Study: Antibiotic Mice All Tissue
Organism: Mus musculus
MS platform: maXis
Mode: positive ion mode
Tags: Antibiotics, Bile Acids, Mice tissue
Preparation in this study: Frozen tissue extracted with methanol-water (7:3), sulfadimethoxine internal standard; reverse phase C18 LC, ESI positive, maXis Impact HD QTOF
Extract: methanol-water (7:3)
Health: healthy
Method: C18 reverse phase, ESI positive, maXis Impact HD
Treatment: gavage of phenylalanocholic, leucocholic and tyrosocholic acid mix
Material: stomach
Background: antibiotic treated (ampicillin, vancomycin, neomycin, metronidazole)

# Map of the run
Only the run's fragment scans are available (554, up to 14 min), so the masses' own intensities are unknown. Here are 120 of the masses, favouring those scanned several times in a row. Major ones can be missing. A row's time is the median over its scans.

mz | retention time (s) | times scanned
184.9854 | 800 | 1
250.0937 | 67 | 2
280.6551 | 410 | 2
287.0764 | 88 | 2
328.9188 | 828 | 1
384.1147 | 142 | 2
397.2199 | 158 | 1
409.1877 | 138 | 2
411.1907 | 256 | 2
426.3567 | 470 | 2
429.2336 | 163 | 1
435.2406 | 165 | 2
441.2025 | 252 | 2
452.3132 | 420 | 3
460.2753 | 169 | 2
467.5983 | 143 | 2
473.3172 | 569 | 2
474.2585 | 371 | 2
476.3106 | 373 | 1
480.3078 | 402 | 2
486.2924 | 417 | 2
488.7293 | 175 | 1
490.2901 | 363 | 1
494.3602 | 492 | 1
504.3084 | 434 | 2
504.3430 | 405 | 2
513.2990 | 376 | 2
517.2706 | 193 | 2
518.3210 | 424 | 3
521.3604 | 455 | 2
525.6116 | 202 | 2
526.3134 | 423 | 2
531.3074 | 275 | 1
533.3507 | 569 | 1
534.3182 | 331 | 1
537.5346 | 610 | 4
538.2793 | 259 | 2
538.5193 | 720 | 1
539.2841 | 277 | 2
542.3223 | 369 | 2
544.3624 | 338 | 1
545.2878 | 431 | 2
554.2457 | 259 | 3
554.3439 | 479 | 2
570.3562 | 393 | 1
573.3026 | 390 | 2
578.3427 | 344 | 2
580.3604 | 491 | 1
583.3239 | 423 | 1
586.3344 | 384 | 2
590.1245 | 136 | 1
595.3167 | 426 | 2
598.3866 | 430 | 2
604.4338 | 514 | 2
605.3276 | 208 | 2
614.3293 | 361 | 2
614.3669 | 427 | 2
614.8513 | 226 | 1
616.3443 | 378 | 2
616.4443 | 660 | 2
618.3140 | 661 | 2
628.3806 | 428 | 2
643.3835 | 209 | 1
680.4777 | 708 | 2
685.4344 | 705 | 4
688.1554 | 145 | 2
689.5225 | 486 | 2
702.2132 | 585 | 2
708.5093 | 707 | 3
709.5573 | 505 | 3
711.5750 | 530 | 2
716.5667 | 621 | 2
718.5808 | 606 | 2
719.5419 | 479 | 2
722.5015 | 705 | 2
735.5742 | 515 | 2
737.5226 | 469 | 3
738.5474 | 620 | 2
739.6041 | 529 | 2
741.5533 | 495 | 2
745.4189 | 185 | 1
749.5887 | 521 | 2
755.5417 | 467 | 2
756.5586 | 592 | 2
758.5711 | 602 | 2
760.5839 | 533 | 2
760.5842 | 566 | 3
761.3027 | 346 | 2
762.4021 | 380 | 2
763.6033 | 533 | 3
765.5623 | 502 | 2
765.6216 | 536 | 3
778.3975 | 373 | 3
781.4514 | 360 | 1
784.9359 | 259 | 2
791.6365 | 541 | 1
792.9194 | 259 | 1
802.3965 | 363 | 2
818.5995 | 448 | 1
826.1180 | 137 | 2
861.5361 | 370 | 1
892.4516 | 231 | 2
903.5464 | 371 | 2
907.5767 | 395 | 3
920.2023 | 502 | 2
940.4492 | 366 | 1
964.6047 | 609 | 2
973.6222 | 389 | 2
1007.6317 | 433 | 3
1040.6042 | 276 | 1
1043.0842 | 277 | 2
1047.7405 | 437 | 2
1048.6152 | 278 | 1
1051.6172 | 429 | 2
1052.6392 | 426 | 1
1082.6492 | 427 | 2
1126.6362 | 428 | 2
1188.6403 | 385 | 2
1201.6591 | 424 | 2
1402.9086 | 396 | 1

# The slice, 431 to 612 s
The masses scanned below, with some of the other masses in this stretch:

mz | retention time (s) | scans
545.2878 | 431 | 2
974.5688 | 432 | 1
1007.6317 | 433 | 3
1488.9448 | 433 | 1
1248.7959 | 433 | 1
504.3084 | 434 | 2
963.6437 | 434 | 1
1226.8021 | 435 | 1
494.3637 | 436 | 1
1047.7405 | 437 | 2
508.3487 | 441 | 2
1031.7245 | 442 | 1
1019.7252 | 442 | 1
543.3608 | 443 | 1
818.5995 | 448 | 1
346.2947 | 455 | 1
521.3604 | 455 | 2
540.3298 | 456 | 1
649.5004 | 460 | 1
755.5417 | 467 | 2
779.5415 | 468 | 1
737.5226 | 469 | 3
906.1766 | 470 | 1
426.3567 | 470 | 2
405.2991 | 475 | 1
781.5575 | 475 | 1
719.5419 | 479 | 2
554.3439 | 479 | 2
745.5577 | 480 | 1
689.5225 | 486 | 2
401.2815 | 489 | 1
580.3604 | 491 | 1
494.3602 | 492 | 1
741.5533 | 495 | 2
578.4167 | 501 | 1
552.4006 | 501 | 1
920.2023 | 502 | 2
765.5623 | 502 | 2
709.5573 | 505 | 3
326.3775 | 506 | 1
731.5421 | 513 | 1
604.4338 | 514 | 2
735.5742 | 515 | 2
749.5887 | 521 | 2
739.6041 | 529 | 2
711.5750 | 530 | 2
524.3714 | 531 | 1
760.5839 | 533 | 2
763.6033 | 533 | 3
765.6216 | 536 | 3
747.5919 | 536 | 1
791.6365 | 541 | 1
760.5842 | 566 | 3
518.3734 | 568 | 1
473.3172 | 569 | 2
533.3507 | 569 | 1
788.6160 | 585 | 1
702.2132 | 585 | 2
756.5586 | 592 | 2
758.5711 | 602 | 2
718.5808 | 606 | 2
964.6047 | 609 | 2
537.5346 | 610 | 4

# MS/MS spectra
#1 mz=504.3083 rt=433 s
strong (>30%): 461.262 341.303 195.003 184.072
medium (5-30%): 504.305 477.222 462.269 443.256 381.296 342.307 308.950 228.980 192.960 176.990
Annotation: Tentatively the lipid LPE 18:0 (C23H48NO7P, [M+Na]+). (p = 0.66).
Peak assignments: m/z 195.003 C3H9NaO6P+; m/z 341.303 C21H41O3+ (loss of C2H7NNaO4P); m/z 381.296 C21H42NaO4+ (loss of C2H6NO3P); m/z 461.262 C21H43NaO7P+ (loss of C2H5N); m/z 504.305 C23H48NNaO7P+ (precursor)

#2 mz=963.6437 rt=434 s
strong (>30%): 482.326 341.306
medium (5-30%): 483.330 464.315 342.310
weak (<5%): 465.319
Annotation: Appears at about the same time as scan 1, and the two masses fit one molecule, C23H48NO7P, as [M+Na]+ there and [2M+H]+ here. That would make the ion C46H97N2O14P2+.
Peak assignments: m/z 464.315 C30H42NO3+; m/z 482.326 C30H44NO4+

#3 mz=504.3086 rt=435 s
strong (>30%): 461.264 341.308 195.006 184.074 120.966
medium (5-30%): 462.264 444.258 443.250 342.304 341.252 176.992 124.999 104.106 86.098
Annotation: Lipid: LPC 17:3 (C25H46NO7P, [M+H]+).
Peak assignments: m/z 124.999 C2H6O4P+; m/z 184.074 C5H15NO4P+; m/z 341.308 C24H39N+•; m/z 461.264 C23H42O7P+ (loss of C2H5N)

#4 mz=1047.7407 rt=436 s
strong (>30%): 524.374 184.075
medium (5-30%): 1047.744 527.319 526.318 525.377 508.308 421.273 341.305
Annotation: Tentative composition C52H109N2O14P2+. Much of the strong signal is not assigned to this ion.

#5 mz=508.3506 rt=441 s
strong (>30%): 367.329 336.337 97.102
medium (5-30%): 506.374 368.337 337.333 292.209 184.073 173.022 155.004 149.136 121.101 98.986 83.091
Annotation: By mass alone: 121.101 C9H13+. No confident formula. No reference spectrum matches.

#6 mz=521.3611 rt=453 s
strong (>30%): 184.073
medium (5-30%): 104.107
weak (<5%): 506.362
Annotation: By mass alone: 104.107 C5H14NO+. Tentative formulas, best first: C26H53N2O6S+, score 0.13. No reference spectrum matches.

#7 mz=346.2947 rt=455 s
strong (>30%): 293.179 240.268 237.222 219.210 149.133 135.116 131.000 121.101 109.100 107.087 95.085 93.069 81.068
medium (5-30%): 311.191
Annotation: The ion is C19H40NO4+. This scan alone may not settle the call.

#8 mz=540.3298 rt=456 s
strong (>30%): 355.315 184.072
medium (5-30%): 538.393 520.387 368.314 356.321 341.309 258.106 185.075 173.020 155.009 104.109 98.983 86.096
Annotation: Tentatively the lipid LPS 19:0 (C25H50NO9P, [M+H]+). This scan alone may not settle the call. (p = 0.70).
Peak assignments: m/z 86.096 C5H12N+; m/z 98.983 H4O4P+; m/z 173.020 C3H10O6P+; m/z 184.072 C5H15NO4P+; m/z 368.314 C22H42NO3+ (loss of C3H9O6P)

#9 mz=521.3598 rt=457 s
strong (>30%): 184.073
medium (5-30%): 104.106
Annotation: By mass alone: 104.106 C5H14NO+. Tentative formulas, best first: C26H53N2O6S+, score 0.10. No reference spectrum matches.

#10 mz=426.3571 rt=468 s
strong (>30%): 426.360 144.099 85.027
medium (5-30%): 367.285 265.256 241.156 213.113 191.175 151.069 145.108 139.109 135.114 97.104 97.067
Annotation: The ion is C25H48NO4+. This scan alone may not settle the call. (p = 0.98).
Peak assignments: m/z 85.027 C4H5O2+; m/z 213.113 C11H17O4+; m/z 367.285 C22H39O4+ (loss of C3H9N); m/z 426.360 C25H48NO4+ (precursor)

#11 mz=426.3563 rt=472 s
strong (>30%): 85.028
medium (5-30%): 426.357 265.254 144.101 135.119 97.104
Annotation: Fragments are those of a acylcarnitine. Mass fits CAR 18:1, C25H47NO4, as [M+H]+.
Peak assignments: m/z 85.028 C4H5O2+; m/z 144.101 C7H14NO2+; m/z 426.357 C25H48NO4+ (precursor)

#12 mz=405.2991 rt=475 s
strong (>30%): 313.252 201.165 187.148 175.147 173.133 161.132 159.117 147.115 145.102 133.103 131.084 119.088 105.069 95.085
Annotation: Likely formula C25H40O4 ([M+H]+, ion C25H41O4+). (p = 0.89).
Peak assignments: m/z 95.085 C7H11+; m/z 131.084 C10H11+; m/z 145.102 C11H13+; m/z 159.117 C12H15+; m/z 161.132 C12H17+; m/z 175.147 C13H19+; m/z 187.148 C14H19+; m/z 313.252 C22H33O+ (loss of C3H8O3)

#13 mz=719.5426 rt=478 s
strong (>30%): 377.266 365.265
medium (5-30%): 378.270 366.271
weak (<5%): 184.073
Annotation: No confident formula. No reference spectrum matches.

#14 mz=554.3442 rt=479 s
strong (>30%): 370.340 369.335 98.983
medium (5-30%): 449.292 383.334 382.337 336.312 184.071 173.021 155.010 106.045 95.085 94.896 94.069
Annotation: The ion is C26H53NO9P+. This scan alone may not settle the call. (p = 0.97).
Peak assignments: m/z 95.085 C7H11+; m/z 155.010 C3H8O5P+; m/z 173.021 C3H10O6P+; m/z 369.335 C23H45O3+ (loss of C3H8NO6P)

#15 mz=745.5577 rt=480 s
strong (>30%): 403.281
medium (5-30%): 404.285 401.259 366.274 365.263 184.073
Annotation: Tentative composition C41H79NO8P+. What was isolated is the M+1 isotope of that ion.

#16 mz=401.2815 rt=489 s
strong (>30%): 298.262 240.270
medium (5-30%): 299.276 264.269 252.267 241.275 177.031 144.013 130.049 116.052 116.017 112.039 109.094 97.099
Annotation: Tentative composition C21H41N2O3S+. This scan alone may not settle the call. (p = 0.66).
Peak assignments: m/z 112.039 C5H6NO2+; m/z 116.017 C4H6NOS+; m/z 116.052 C5H10NS+; m/z 130.049 C5H8NO3+; m/z 252.267 C17H34N+ (loss of C4H7NO3S); m/z 264.269 C18H34N+ (loss of C3H7NO3S); m/z 299.276 C19H39S+ (loss of C2H2N2O3)
Structure candidates for C21H40N2O3S [M+H]+, most likely first: CCCCCCCCCCCCCCCC1NC(C(=O)NCC(=O)O)CS1 (in silico): 0.12; not listed: 0.88

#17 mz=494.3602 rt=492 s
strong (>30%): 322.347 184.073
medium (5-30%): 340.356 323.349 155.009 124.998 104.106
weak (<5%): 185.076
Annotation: Likely formula C25H52NO6P ([M+H]+, ion C25H53NO6P+). (p = 0.98). Likely class: Glycerophospholipids.
Peak assignments: m/z 104.106 C5H14NO+; m/z 184.073 C5H15NO4P+; m/z 322.347 C22H44N+ (loss of C3H9O6P); m/z 340.356 C22H46NO+ (loss of C3H7O5P)

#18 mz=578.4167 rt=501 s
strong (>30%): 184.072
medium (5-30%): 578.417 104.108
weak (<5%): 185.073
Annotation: Fragments are those of a lysophosphatidylcholine. Mass fits LPC 22:1, C30H60NO7P, as [M+H]+. The chain is known only by its carbons and double bonds.
Peak assignments: m/z 104.108 C5H14NO+; m/z 184.072 C5H15NO4P+; m/z 578.417 C30H61NO7P+ (precursor)

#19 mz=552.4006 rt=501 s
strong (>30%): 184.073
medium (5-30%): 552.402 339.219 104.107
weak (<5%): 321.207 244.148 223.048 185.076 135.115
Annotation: lysophosphatidylcholine; LPC 20:0; C28H58NO7P; [M+H]+.
Peak assignments: m/z 104.107 C5H14NO+; m/z 184.073 C5H15NO4P+; m/z 552.402 C28H59NO7P+ (precursor)

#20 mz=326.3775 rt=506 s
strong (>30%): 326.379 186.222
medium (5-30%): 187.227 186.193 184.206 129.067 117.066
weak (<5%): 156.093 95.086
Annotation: [M]+ of C22H48N: Didecyl-dimethylammonium, CCCCCCCCCC[N+](C)(C)CCCCCCCCCC, or an isomer much like it. (p = 0.94). Likely class: Organonitrogen compounds.
Peak assignments: m/z 184.206 C12H26N+ (loss of C10H22); m/z 186.222 C12H28N+ (loss of C10H20); m/z 326.379 C22H48N+ (precursor)

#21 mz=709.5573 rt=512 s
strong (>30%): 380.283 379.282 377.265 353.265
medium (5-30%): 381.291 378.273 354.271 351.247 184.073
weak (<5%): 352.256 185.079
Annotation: Tentative composition C42H77O8+. This ion alone may not settle the call.

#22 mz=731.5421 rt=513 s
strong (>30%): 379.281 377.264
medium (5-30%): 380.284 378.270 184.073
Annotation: The ion is C42H76NaO8+. (p = 0.93).
Peak assignments: m/z 377.264 C21H38NaO4+; m/z 379.281 C21H40NaO4+

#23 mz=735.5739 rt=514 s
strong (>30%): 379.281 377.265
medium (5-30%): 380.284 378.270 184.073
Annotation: The ion is C42H80NaO8+. (p = 0.91).
Peak assignments: m/z 377.265 C21H38NaO4+; m/z 379.281 C21H40NaO4+

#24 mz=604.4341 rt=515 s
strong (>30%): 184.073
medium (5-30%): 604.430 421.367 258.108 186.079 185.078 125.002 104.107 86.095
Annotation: Lipid: LPC 24:2 (C32H62NO7P, [M+H]+).
Peak assignments: m/z 104.107 C5H14NO+; m/z 184.073 C5H15NO4P+; m/z 421.367 C27H49O3+ (loss of C5H14NO4P); m/z 604.430 C32H63NO7P+ (precursor)

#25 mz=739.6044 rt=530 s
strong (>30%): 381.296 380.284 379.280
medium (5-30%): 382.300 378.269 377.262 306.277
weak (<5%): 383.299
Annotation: Tentative composition C42H84NaO8+. This scan alone may not settle the call. (p = 0.86).
Peak assignments: m/z 379.280 C21H40NaO4+; m/z 381.296 C21H42NaO4+

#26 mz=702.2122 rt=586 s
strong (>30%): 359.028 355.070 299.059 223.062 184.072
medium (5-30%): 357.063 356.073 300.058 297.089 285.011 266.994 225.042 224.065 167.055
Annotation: Likely siloxane background ion. (p = 0.95)

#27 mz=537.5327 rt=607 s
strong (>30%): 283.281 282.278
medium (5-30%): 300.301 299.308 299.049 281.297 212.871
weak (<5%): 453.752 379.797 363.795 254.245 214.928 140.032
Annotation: [M+H]+ of C34H68N2O2; a weak lead is N-[2-(hexadecanoylamino)ethyl]hexadecanamide, CCCCCCCCCCCCCCCC(=O)NCCNC(=O)CCCCCCCCCCCCCCC or something close to it. This scan alone may not settle the call. (p = 0.70).
Peak assignments: m/z 282.278 C18H36NO+

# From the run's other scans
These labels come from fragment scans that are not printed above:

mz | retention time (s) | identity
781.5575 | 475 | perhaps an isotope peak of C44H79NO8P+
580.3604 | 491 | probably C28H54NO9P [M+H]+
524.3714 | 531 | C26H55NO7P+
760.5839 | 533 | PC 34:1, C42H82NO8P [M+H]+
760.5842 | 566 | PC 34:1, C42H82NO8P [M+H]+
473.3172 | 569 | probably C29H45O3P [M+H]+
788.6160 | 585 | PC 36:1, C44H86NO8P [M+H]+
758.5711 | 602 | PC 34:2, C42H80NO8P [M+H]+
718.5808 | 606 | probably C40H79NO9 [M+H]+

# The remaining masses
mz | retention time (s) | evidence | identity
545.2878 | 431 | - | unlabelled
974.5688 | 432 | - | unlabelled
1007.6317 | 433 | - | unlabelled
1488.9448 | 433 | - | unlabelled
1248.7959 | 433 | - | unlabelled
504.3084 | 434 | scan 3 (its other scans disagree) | LPC 17:3, C25H46NO7P [M+H]+
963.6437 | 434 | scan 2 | C46H97N2O14P2+
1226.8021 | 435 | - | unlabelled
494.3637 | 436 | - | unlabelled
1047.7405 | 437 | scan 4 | tentatively C52H109N2O14P2+ (the spectrum may be mixed)
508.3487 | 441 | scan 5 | unlabelled
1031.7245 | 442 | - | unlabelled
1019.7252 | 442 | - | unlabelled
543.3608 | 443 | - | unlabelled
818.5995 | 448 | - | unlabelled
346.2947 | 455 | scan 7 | probably C19H40NO4+
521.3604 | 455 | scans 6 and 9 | unlabelled
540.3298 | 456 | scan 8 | tentatively LPS 19:0, C25H50NO9P [M+H]+
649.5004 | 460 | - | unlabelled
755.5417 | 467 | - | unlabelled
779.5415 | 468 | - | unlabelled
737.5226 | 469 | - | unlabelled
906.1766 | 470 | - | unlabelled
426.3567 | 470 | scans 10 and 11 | CAR 18:1, C25H47NO4 [M+H]+
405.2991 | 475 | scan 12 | probably C25H40O4 [M+H]+
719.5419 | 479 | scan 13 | unlabelled
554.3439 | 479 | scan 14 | probably C26H53NO9P+
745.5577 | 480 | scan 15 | perhaps an isotope peak of C41H79NO8P+
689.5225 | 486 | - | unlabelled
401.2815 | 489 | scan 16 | tentatively C21H41N2O3S+
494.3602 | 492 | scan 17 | probably C25H52NO6P [M+H]+
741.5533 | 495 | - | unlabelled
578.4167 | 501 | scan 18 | LPC 22:1, C30H60NO7P [M+H]+
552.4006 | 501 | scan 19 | LPC 20:0, C28H58NO7P [M+H]+
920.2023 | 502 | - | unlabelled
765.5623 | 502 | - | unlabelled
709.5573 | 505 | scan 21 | tentatively C42H77O8+
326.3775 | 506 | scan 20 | Didecyl-dimethylammonium or an isomer, C22H48N [M]+, usually a lab contaminant
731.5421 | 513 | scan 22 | C42H76NaO8+
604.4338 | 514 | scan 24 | LPC 24:2, C32H62NO7P [M+H]+
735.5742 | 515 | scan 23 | C42H80NaO8+
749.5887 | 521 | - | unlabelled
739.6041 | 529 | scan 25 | tentatively C42H84NaO8+
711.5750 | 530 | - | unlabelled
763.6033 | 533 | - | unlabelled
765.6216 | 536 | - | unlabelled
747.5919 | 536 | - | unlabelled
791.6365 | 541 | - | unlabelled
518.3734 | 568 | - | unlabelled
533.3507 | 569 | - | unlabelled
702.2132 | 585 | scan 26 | probably a siloxane background ion
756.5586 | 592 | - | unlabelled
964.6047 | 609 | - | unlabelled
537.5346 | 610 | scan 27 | tentatively N-[2-(hexadecanoylamino)ethyl]hexadecanamide or an isomer, C34H68N2O2 [M+H]+, usually a lab contaminant